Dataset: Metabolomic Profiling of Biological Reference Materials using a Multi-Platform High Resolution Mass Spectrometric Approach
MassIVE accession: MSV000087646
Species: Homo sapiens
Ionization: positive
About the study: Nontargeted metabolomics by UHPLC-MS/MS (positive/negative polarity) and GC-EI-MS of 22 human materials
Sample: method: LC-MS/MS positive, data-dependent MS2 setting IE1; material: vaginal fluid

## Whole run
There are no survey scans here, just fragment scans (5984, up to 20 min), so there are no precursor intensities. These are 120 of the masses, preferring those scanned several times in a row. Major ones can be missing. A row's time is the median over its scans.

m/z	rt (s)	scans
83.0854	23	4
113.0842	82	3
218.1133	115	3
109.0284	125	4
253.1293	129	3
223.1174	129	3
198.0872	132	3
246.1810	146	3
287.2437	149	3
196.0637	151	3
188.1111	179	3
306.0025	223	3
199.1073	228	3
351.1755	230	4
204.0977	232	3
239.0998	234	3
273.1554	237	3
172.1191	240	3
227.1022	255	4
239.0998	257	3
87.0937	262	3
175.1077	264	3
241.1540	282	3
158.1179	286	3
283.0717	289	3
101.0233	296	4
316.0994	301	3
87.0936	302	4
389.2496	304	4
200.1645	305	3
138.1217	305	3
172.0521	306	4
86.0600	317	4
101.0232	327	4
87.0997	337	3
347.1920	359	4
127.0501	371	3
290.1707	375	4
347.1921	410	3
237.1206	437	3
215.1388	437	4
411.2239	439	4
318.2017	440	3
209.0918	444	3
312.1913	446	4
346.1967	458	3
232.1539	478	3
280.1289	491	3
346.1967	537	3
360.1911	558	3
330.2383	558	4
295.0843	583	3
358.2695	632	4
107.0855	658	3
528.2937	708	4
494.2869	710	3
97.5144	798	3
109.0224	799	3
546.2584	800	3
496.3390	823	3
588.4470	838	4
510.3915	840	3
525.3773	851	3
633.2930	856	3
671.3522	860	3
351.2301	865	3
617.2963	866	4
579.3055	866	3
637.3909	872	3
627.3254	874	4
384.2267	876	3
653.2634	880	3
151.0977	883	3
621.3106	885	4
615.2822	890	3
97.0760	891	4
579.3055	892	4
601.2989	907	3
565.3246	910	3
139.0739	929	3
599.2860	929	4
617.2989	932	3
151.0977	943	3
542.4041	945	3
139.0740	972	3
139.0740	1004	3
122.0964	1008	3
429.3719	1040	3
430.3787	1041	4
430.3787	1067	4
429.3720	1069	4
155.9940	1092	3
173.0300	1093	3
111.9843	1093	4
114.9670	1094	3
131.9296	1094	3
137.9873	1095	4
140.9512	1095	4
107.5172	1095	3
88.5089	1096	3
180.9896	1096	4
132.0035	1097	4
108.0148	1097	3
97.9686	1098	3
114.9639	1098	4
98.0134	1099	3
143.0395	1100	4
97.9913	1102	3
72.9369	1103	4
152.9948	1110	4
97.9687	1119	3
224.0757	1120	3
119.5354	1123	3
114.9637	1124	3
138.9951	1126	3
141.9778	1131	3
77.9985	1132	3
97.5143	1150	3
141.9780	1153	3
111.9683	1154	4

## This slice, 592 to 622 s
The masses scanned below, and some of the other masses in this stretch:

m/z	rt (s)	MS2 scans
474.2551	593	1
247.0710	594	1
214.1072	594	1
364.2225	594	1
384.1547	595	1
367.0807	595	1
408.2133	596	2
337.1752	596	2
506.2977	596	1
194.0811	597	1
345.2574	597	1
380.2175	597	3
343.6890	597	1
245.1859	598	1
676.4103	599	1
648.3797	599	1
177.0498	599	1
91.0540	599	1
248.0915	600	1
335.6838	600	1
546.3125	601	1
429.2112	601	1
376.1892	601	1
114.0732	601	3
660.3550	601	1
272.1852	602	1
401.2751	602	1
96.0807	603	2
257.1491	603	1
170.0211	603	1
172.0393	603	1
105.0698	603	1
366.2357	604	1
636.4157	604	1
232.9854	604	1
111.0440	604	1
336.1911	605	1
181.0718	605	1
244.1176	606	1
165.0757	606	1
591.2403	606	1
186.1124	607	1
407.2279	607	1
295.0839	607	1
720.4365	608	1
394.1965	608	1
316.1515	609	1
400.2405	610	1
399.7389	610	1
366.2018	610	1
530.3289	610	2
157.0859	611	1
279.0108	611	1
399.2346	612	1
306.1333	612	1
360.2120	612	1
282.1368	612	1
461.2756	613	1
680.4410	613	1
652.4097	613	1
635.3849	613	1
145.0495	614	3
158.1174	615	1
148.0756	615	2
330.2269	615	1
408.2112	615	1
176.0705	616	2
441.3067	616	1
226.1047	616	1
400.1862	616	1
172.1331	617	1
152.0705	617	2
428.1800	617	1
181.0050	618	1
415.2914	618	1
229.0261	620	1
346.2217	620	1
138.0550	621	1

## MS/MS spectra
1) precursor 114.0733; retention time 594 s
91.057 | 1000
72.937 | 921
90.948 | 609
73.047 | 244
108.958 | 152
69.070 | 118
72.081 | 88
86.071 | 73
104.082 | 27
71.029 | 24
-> No confident formula. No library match.

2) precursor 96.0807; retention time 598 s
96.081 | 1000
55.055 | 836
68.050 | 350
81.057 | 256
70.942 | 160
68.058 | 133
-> Ion formula C6H10N+; adduct and structure open. (p = 0.99).
Peak assignments:
- m/z 96.081 C6H10N+ (precursor)
- m/z 68.050 C4H6N+ loss of C2H4
- m/z 55.055 C4H7+ loss of C2H3N

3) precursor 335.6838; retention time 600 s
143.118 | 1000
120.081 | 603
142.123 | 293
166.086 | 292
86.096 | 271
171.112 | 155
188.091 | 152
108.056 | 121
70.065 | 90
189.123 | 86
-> Fragments with one fitting formula: 120.081 C8H10N+, 108.056 C5H6N3+, 86.096 C5H12N+, 70.065 C4H8N+. Possible markers: 120.081 (phenylalanine immonium), 86.096 (leucine or isoleucine immonium). No confident formula. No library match.

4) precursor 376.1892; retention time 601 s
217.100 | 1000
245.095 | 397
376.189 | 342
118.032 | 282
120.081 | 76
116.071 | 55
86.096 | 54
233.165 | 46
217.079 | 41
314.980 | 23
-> Fragments with one fitting formula: 120.081 C8H10N+, 116.071 C5H10NO2+, 86.096 C5H12N+. Ranked ion formulas (unconfirmed): C16H30N3O5S+, score 0.49. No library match.

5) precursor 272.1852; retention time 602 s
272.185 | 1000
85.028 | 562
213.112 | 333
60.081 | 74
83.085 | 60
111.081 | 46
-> CAR 7:1, C14H25NO4, [M+H]+; acylcarnitine by its class-specific fragments.
Peak assignments:
- m/z 272.185 C14H26NO4+ (precursor)
- m/z 213.112 C11H17O4+ loss of C3H9N
- m/z 111.081 C7H11O+ loss of C7H15NO3
- m/z 85.028 C4H5O2+ loss of C10H21NO2
- m/z 83.085 C6H11+ loss of C8H15NO4
- m/z 60.081 C3H10N+

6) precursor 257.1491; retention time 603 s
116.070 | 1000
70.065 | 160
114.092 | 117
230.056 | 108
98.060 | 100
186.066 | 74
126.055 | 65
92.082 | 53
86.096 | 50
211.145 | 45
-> C12H21N2O4+; most likely C12H20N2O4 as [M+H]+. No structure assigned. (p = 0.94).
Peak assignments:
- m/z 211.145 C11H19N2O2+ loss of CH2O2
- m/z 126.055 C6H8NO2+ loss of C6H13NO2
- m/z 116.070 C5H10NO2+ loss of C7H11NO2
- m/z 114.092 C6H12NO+ loss of C6H9NO3
- m/z 98.060 C5H8NO+ loss of C7H13NO3
- m/z 86.096 C5H12N+ loss of C7H9NO4
- m/z 70.065 C4H8N+ loss of C8H13NO4

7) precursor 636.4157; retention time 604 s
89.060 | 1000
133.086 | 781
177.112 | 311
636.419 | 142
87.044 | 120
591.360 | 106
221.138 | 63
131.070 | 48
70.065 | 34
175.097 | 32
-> C28H62NO14+; most likely C28H58O14 as [M+NH4]+. No structure assigned. (p = 0.93).
Peak assignments:
- m/z 636.419 C28H62NO14+ (precursor)
- m/z 591.360 C26H55O14+ loss of C2H7N
- m/z 221.138 C10H21O5+
- m/z 177.112 C8H17O4+
- m/z 133.086 C6H13O3+
- m/z 131.070 C6H11O3+
- m/z 89.060 C4H9O2+
- m/z 87.044 C4H7O2+
Candidates for C28H58O14 [M+NH4]+, with the chance of each:
- CCOCCOCCOCCOCCOCCOCCOCCOCCOCCOCCOCCOCCOCCO, p=19%
- OCCOCCOCCOCCOCCOCCOCCCCOCCOCCOCCOCCOCCOCCO (in silico), p=13%
- something else, p=68%

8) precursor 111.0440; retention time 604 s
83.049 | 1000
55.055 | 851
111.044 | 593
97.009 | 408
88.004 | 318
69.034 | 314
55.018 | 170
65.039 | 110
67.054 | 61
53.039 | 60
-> Ion formula C6H7O2+; adduct and structure open. May be an in-source fragment. (p = 1.00).
Peak assignments:
- m/z 111.044 C6H7O2+ (precursor)
- m/z 83.049 C5H7O+ loss of CO
- m/z 69.034 C4H5O+ loss of C2H2O
- m/z 67.054 C5H7+ loss of CO2
- m/z 65.039 C5H5+ loss of CH2O2
- m/z 55.055 C4H7+ loss of C2O2
- m/z 55.018 C3H3O+ loss of C3H4O
- m/z 53.039 C4H5+ loss of C2H2O2

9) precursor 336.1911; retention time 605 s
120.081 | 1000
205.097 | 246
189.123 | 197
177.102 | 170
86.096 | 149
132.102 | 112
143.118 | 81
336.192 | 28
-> C17H26N3O4+; most likely C17H25N3O4 as [M+H]+. No structure assigned. (p = 0.98).
Peak assignments:
- m/z 336.192 C17H26N3O4+ (precursor)
- m/z 205.097 C11H13N2O2+ loss of C6H13NO2
- m/z 189.123 C8H17N2O3+ loss of C9H9NO
- m/z 177.102 C10H13N2O+ loss of C7H13NO3
- m/z 143.118 C7H15N2O+ loss of C10H11NO3
- m/z 132.102 C6H14NO2+
- m/z 120.081 C8H10N+
- m/z 86.096 C5H12N+
Candidates for C17H25N3O4 [M+H]+, with the chance of each:
- Gly-Phe-Leu, CC(C)CC(NC(=O)C(Cc1ccccc1)NC(=O)CN)C(=O)O, p=20%
- Gly-Phe-Ile, CCC(C)C(NC(=O)C(Cc1ccccc1)NC(=O)CN)C(=O)O, p=6%
- Phe-Gly-Leu, CC(C)CC(NC(=O)CNC(=O)C(N)Cc1ccccc1)C(=O)O, p=3%
- something else, p=71%

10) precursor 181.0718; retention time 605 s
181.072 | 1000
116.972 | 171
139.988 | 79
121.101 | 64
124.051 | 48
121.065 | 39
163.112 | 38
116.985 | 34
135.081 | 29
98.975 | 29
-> Tentative composition C7H9N4O2+. This spectrum alone may not be enough to confirm it.

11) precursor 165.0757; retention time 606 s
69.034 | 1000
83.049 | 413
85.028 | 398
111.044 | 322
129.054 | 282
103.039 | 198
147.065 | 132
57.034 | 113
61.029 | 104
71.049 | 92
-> Ion formula C6H13O5+; adduct and structure open. (p = 1.00).
Peak assignments:
- m/z 147.065 C6H11O4+ loss of H2O
- m/z 129.054 C6H9O3+ loss of 2 H2O
- m/z 111.044 C6H7O2+ loss of 3 H2O
- m/z 103.039 C4H7O3+ loss of C2H6O2
- m/z 85.028 C4H5O2+
- m/z 83.049 C5H7O+
- m/z 71.049 C4H7O+ loss of C2H6O4
- m/z 69.034 C4H5O+
- m/z 61.029 C2H5O2+ loss of C4H8O3
- m/z 57.034 C3H5O+ loss of C3H8O4

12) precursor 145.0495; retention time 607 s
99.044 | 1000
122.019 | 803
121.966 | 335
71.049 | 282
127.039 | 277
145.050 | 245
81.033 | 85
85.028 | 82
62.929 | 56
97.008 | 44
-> Ion formula C6H9O4+; adduct and structure open. (p = 1.00).
Peak assignments:
- m/z 145.050 C6H9O4+ (precursor)
- m/z 127.039 C6H7O3+ loss of H2O
- m/z 99.044 C5H7O2+ loss of CH2O2
- m/z 85.028 C4H5O2+ loss of C2H4O2
- m/z 81.033 C5H5O+ loss of CH2O2 + H2O
- m/z 71.049 C4H7O+ loss of C2H2O3

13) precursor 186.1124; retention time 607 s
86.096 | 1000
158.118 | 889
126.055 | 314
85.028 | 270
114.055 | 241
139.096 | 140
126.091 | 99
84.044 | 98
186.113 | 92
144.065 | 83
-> Ion formula C9H16NO3+; adduct and structure open. (p = 1.00).
Peak assignments:
- m/z 186.113 C9H16NO3+ (precursor)
- m/z 158.118 C8H16NO2+ loss of CO
- m/z 144.065 C6H10NO3+ loss of C3H6
- m/z 126.091 C7H12NO+ loss of C2H4O2
- m/z 126.055 C6H8NO2+ loss of C3H8O
- m/z 114.055 C5H8NO2+ loss of C4H8O
- m/z 86.096 C5H12N+ loss of C4H4O3
- m/z 85.028 C4H5O2+ loss of C5H11NO
- m/z 84.044 C4H6NO+ loss of C5H10O2

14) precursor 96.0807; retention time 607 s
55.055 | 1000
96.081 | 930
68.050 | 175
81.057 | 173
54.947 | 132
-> Ion formula C6H10N+; adduct and structure open. (p = 0.99).
Peak assignments:
- m/z 96.081 C6H10N+ (precursor)
- m/z 68.050 C4H6N+ loss of C2H4
- m/z 55.055 C4H7+ loss of C2H3N

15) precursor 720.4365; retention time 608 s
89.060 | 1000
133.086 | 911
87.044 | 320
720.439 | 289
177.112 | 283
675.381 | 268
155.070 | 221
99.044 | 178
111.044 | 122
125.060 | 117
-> Losses from the precursor: C2H7N to 675.381. Ranked ion formulas (unconfirmed): C32H66NO16+, score 0.50. Assuming C32H66NO16+: assigned product ions: 675.381 C30H59O16+, 177.112 C8H17O4+, 155.070 C8H11O3+, 133.086 C6H13O3+, 125.060 C7H9O2+, 111.044 C6H7O2+, 99.044 C5H7O2+, 89.060 C4H9O2+, 87.044 C4H7O2+. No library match.

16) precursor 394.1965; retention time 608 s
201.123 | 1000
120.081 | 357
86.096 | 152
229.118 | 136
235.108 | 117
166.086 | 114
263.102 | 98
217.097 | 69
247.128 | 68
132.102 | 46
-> C19H28N3O6+; most likely C19H27N3O6 as [M+H]+. No structure assigned. (p = 0.97).
Peak assignments:
- m/z 263.102 C13H15N2O4+ loss of C6H13NO2
- m/z 247.128 C10H19N2O5+ loss of C9H9NO
- m/z 235.108 C12H15N2O3+ loss of C7H13NO3
- m/z 229.118 C10H17N2O4+ loss of C9H11NO2
- m/z 217.097 C12H13N2O2+ loss of C7H15NO4
- m/z 201.123 C9H17N2O3+ loss of C10H11NO3
- m/z 166.086 C9H12NO2+
- m/z 132.102 C6H14NO2+
- m/z 120.081 C8H10N+
- m/z 86.096 C5H12N+
Candidates for C19H27N3O6 [M+H]+, with the chance of each:
- Phe-Asp-Ile, CCC(C)C(NC(=O)C(CC(=O)O)NC(=O)C(N)Cc1ccccc1)C(=O)O, p=19%
- Phe-Asp-Leu, CC(C)CC(NC(=O)C(CC(=O)O)NC(=O)C(N)Cc1ccccc1)C(=O)O, p=13%
- something else, p=68%

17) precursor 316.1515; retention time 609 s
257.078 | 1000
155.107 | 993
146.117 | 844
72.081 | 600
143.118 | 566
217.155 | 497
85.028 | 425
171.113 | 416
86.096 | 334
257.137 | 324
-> C16H23NNaO4+; most likely C16H23NO4 as [M+Na]+. No structure assigned. This ion alone may not settle the call. (p = 0.74).
Peak assignments:
- m/z 257.078 C13H14NaO4+ loss of C3H9N
- m/z 155.107 C9H15O2+ loss of C7H8NNaO2
- m/z 146.117 C7H16NO2+ loss of C9H7NaO2
- m/z 86.096 C5H12N+
- m/z 85.028 C4H5O2+
- m/z 72.081 C4H10N+

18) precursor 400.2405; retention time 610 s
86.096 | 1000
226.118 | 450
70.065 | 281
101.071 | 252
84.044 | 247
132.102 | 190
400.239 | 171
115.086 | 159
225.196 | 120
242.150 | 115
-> Fragments with one fitting formula: 132.102 C6H14NO2+, 115.086 C5H11N2O+, 101.071 C4H9N2O+, 86.096 C5H12N+, 84.044 C4H6NO+, 70.065 C4H8N+. Possible markers: 86.096 (leucine or isoleucine immonium), 84.044 (glutamate or glutamine fragment), 70.065 (proline immonium). No confident formula. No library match.

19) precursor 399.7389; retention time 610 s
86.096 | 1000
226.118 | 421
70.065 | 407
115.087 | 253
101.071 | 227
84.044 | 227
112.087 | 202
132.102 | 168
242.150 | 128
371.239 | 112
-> Fragments with one fitting formula: 132.102 C6H14NO2+, 115.087 C5H11N2O+, 112.087 C5H10N3+, 101.071 C4H9N2O+, 86.096 C5H12N+, 84.044 C4H6NO+, 70.065 C4H8N+. Possible markers: 86.096 (leucine or isoleucine immonium), 84.044 (glutamate or glutamine fragment), 70.065 (proline immonium). No confident formula. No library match.

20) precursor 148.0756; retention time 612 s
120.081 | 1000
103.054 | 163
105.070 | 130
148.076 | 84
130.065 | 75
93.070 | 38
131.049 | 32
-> Ion formula C9H10NO+; adduct and structure open. (p = 1.00).
Peak assignments:
- m/z 148.076 C9H10NO+ (precursor)
- m/z 130.065 C9H8N+ loss of H2O
- m/z 120.081 C8H10N+ loss of CO
- m/z 105.070 C8H9+ loss of HNCO
- m/z 103.054 C8H7+ loss of CH3NO

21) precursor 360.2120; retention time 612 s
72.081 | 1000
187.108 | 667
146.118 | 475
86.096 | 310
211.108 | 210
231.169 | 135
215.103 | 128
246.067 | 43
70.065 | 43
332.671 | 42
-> C16H30N3O6+; most likely C16H29N3O6 as [M+H]+. No structure assigned. (p = 0.95). Likely class: Polypeptides.
Peak assignments:
- m/z 215.103 C9H15N2O4+ loss of C7H15NO2
- m/z 211.108 C10H15N2O3+ loss of C6H15NO3
- m/z 187.108 C8H15N2O3+ loss of C8H15NO3
- m/z 146.118 C7H16NO2+
- m/z 86.096 C5H12N+
- m/z 72.081 C4H10N+
- m/z 70.065 C4H8N+

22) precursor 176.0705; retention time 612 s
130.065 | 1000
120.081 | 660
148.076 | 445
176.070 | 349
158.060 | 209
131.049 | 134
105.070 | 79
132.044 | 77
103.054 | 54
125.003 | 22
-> C10H10NO2+; most likely C10H9NO2 as [M+H]+. No structure assigned. (p = 0.90).
Peak assignments:
- m/z 176.070 C10H10NO2+ (precursor)
- m/z 158.060 C10H8NO+ loss of H2O
- m/z 148.076 C9H10NO+ loss of CO
- m/z 132.044 C8H6NO+ loss of C2H4O
- m/z 131.049 C9H7O+ loss of CH3NO
- m/z 130.065 C9H8N+ loss of CH2O2
- m/z 120.081 C8H10N+ loss of C2O2
- m/z 105.070 C8H9+ loss of C2HNO2
- m/z 103.054 C8H7+ loss of C2H3NO2

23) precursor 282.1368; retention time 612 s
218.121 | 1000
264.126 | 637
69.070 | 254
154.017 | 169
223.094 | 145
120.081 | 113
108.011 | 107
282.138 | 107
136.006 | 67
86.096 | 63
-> Tentative composition C11H24NO5S+. This ion alone may not settle the call. (p = 0.51).
Peak assignments:
- m/z 282.138 C11H24NO5S+ (precursor)
- m/z 264.126 C11H22NO4S+ loss of H2O
- m/z 218.121 C10H20NO2S+ loss of CH2O2 + H2O
- m/z 154.017 C3H8NO4S+ loss of C8H16O
- m/z 136.006 C3H6NO3S+ loss of C8H18O2
- m/z 120.081 C8H10N+
- m/z 108.011 C2H6NO2S+ loss of C9H18O3
- m/z 86.096 C5H12N+ loss of C6H12O5S
- m/z 69.070 C5H9+

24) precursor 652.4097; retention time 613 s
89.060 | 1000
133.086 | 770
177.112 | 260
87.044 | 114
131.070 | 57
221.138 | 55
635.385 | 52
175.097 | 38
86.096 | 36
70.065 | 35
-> Tentative: HO-PEG14-OH (C28H58O15, [M+NH4]+), OCCOCCOCCOCCOCCOCCOCCOCCOCCOCCOCCOCCOCCOCCO, or a close isomer.
Peak assignments:
- m/z 221.138 C10H21O5+
- m/z 177.112 C8H17O4+
- m/z 175.097 C8H15O4+
- m/z 133.086 C6H13O3+
- m/z 131.070 C6H11O3+
- m/z 89.060 C4H9O2+
- m/z 87.044 C4H7O2+

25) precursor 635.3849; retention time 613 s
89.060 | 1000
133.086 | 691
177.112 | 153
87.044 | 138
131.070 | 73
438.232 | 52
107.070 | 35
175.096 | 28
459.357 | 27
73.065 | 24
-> Appears at about the same time as scan 24, and the two masses fit one molecule, C28H58O15, as [M+NH4]+ there and [M+H]+ here. [M+H]+ of C28H58O15, probably HO-PEG14-OH, OCCOCCOCCOCCOCCOCCOCCOCCOCCOCCOCCOCCOCCOCCO. (p = 0.83). Likely class: Organooxygen compounds.
Peak assignments:
- m/z 177.112 C8H17O4+ (piece *CCOCCOCCOCCO)
- m/z 133.086 C6H13O3+ (piece *CCOCCOCCO)
- m/z 131.070 C6H11O3+
- m/z 89.060 C4H9O2+ (piece *CCOCCO)
- m/z 87.044 C4H7O2+
Candidates for C28H58O15 [M+H]+, with the chance of each:
- HO-PEG14-OH, OCCOCCOCCOCCOCCOCCOCCOCCOCCOCCOCCOCCOCCOCCO, p=83%
- something else, p=17%

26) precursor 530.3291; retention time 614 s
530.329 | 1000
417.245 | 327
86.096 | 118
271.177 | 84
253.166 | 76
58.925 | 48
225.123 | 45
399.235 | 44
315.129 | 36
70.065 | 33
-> C23H44N7O7+; most likely C23H43N7O7 as [M+H]+. No structure assigned. (p = 0.92).
Peak assignments:
- m/z 530.329 C23H44N7O7+ (precursor)
- m/z 417.245 C17H33N6O6+ loss of C6H11NO
- m/z 399.235 C17H31N6O5+ loss of C6H13NO2
- m/z 315.129 C12H19N4O6+
- m/z 271.177 C12H23N4O3+
- m/z 253.166 C12H21N4O2+
- m/z 225.123 C11H17N2O3+
- m/z 86.096 C5H12N+
- m/z 70.065 C4H8N+

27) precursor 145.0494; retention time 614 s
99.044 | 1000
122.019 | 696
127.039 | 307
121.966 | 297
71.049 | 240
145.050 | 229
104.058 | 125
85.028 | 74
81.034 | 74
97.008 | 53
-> Ion formula C6H9O4+; adduct and structure open. (p = 1.00).
Peak assignments:
- m/z 145.050 C6H9O4+ (precursor)
- m/z 127.039 C6H7O3+ loss of H2O
- m/z 99.044 C5H7O2+ loss of CH2O2
- m/z 85.028 C4H5O2+ loss of C2H4O2
- m/z 81.034 C5H5O+ loss of CH2O2 + H2O
- m/z 71.049 C4H7O+ loss of C2H2O3

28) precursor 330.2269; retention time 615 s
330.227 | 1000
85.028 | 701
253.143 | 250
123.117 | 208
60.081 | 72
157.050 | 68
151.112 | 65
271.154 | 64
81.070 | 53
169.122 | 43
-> [M+H]+ of CAR 10:1;O, C17H31NO5 (rule-based lipid annotation).
Peak assignments:
- m/z 330.227 C17H32NO5+ (precursor)
- m/z 271.154 C14H23O5+ loss of C3H9N
- m/z 253.143 C14H21O4+
- m/z 169.122 C10H17O2+ loss of C7H15NO3
- m/z 157.050 C7H9O4+ loss of C10H23NO
- m/z 151.112 C10H15O+ loss of C7H17NO4
- m/z 123.117 C9H15+
- m/z 85.028 C4H5O2+
- m/z 81.070 C6H9+
- m/z 60.081 C3H10N+

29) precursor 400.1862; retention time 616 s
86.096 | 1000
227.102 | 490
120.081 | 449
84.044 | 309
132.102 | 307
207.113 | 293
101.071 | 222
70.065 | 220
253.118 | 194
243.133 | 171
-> Tentative composition C21H26N3O5+. (p = 0.63).
Peak assignments:
- m/z 253.118 C12H17N2O4+ loss of C9H9NO
- m/z 243.133 C11H19N2O4+ loss of C10H7NO
- m/z 227.102 C10H15N2O4+ loss of C11H11NO
- m/z 207.113 C11H15N2O2+ loss of C10H11NO3
- m/z 132.102 C6H14NO2+
- m/z 120.081 C8H10N+
- m/z 101.071 C4H9N2O+
- m/z 86.096 C5H12N+
- m/z 84.044 C4H6NO+
- m/z 70.065 C4H8N+
Candidates for C21H25N3O5 [M+H]+, with the chance of each:
- Ser-Phe-Phe, NC(CO)C(=O)NC(Cc1ccccc1)C(=O)NC(Cc1ccccc1)C(=O)O, p=35%
- Phe-Ser-Phe, NC(Cc1ccccc1)C(=O)NC(CO)C(=O)NC(Cc1ccccc1)C(=O)O, p=13%
- Ala-Tyr-Phe, CC(N)C(=O)NC(Cc1ccc(O)cc1)C(=O)NC(Cc1ccccc1)C(=O)O, p=4%
- something else, p=48%

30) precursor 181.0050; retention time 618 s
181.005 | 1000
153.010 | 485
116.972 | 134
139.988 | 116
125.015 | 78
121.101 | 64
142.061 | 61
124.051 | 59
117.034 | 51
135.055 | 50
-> Losses from the precursor: CO to 153.010. Ranked ion formulas (unconfirmed): C9H6ClO2+, score 0.69. Assuming C9H6ClO2+: assigned ions: 153.010 C8H6ClO+, 125.015 C7H6Cl+, 117.034 C8H5O+. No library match.

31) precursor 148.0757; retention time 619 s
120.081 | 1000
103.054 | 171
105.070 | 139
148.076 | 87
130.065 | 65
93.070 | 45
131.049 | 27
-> Ion formula C9H10NO+; adduct and structure open. May be an in-source fragment. (p = 1.00).
Peak assignments:
- m/z 148.076 C9H10NO+ (precursor)
- m/z 130.065 C9H8N+ loss of H2O
- m/z 120.081 C8H10N+ loss of CO
- m/z 105.070 C8H9+ loss of HNCO
- m/z 103.054 C8H7+ loss of CH3NO
- m/z 93.070 C7H9+ loss of C2HNO

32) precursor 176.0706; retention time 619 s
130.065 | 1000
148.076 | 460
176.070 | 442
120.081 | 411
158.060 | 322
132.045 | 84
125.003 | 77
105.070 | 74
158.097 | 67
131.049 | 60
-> C10H10NO2+; most likely C10H9NO2 as [M+H]+. No structure assigned. (p = 0.91).
Peak assignments:
- m/z 176.070 C10H10NO2+ (precursor)
- m/z 158.060 C10H8NO+ loss of H2O
- m/z 148.076 C9H10NO+ loss of CO
- m/z 132.045 C8H6NO+ loss of C2H4O
- m/z 131.049 C9H7O+ loss of CH3NO
- m/z 130.065 C9H8N+ loss of CH2O2
- m/z 120.081 C8H10N+ loss of C2O2
- m/z 105.070 C8H9+ loss of C2HNO2

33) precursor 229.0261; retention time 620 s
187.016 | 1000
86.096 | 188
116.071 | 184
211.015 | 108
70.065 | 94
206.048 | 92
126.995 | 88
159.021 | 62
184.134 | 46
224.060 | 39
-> Losses from the precursor: H2O to 211.015, C2H2O to 187.016. Fragments with one fitting formula: 70.065 C4H8N+. No confident formula. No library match.

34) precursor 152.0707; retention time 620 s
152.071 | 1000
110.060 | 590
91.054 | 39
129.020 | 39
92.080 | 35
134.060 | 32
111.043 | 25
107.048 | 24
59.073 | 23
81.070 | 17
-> Ion formula C8H10NO2+; adduct and structure open. (p = 1.00).
Peak assignments:
- m/z 152.071 C8H10NO2+ (precursor)
- m/z 134.060 C8H8NO+ loss of H2O
- m/z 111.043 C6H7O2+ loss of C2H3N
- m/z 110.060 C6H8NO+ loss of C2H2O
- m/z 107.048 C7H7O+ loss of CH3NO
- m/z 91.054 C7H7+ loss of CH3NO2

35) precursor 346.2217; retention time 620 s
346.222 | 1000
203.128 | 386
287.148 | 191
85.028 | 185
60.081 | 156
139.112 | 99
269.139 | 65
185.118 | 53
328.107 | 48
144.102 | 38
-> [M+H]+ of CAR 10:1;O2, C17H31NO6 (rule-based lipid annotation). The places of the oxygens and of any double bond are not determined.
Peak assignments:
- m/z 346.222 C17H32NO6+ (precursor)
- m/z 287.148 C14H23O6+ loss of C3H9N
- m/z 269.139 C14H21O5+
- m/z 203.128 C10H19O4+ loss of C7H13NO2
- m/z 185.118 C10H17O3+ loss of C7H15NO3
- m/z 144.102 C7H14NO2+
- m/z 139.112 C9H15O+
- m/z 85.028 C4H5O2+
- m/z 60.081 C3H10N+

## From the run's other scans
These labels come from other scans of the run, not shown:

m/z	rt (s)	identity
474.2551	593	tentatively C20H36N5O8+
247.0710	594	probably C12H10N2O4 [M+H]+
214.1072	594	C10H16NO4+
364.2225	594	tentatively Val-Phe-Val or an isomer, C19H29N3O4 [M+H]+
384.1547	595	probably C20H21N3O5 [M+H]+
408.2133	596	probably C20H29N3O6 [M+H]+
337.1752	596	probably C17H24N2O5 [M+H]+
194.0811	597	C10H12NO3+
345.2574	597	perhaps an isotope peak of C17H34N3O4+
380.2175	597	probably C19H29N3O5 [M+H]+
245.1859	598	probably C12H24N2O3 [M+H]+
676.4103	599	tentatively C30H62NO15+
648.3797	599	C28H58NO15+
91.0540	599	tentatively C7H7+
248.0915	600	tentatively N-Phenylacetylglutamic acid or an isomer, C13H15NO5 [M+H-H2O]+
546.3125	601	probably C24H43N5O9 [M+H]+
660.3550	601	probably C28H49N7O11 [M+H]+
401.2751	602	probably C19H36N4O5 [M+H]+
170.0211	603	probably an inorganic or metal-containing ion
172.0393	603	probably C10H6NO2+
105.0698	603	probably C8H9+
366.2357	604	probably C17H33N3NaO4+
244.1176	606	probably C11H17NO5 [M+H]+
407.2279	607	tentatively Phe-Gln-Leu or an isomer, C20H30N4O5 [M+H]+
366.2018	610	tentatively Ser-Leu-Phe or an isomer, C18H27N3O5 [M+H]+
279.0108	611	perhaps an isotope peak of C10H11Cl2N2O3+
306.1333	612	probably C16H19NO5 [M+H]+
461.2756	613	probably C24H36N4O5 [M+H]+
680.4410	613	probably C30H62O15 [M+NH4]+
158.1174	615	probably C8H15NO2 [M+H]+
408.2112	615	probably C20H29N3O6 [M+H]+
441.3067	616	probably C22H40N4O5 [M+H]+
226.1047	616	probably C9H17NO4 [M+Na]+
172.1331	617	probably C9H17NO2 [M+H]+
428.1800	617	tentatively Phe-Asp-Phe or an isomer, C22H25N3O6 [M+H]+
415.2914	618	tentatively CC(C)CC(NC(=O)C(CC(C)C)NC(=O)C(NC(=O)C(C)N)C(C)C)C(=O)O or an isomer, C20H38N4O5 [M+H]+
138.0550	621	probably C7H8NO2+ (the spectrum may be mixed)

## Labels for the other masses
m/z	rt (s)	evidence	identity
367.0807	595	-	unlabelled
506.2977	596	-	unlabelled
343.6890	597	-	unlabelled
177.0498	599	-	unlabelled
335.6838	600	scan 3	unlabelled
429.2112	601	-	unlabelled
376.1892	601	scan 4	unlabelled
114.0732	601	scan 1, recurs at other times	unlabelled (perhaps background, or a peak's tail)
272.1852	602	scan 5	CAR 7:1, C14H25NO4 [M+H]+
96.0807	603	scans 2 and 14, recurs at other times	C6H10N+ (perhaps background, or a peak's tail)
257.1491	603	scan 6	probably C12H20N2O4 [M+H]+
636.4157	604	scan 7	probably C28H58O14 [M+NH4]+
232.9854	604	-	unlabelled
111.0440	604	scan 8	C6H7O2+
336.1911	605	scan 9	probably C17H25N3O4 [M+H]+
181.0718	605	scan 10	tentatively C7H9N4O2+
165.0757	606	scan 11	C6H13O5+
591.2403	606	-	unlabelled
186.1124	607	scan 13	C9H16NO3+
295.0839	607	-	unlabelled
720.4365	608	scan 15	unlabelled
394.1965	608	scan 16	probably C19H27N3O6 [M+H]+
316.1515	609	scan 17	probably C16H23NO4 [M+Na]+
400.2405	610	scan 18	unlabelled
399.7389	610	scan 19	unlabelled
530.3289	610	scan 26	probably C23H43N7O7 [M+H]+
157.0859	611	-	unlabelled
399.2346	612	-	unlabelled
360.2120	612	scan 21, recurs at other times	probably C16H29N3O6 [M+H]+ (perhaps background, or a peak's tail)
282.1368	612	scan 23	tentatively C11H24NO5S+
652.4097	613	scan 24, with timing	probably [M+NH4]+ of the molecule that gives 635.3849 (likely HO-PEG14-OH), usually a lab contaminant
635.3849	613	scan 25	likely HO-PEG14-OH, C28H58O15 [M+H]+, usually a lab contaminant
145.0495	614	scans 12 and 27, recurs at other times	C6H9O4+ (perhaps background, or a peak's tail)
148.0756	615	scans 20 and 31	C9H10NO+
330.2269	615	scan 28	CAR 10:1;O, C17H31NO5 [M+H]+
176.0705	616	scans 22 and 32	probably C10H9NO2 [M+H]+
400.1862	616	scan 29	tentatively C21H26N3O5+
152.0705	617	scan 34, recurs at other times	C8H10NO2+ (perhaps background, or a peak's tail)
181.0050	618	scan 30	unlabelled
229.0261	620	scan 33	unlabelled
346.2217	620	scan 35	CAR 10:1;O2, C17H31NO6 [M+H]+

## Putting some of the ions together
- At 613 s, 2 masses probably come from one molecule, likely HO-PEG14-OH (C28H58O15), usually a lab contaminant: 635.3849 [M+H]+ and 652.4097 [M+NH4]+.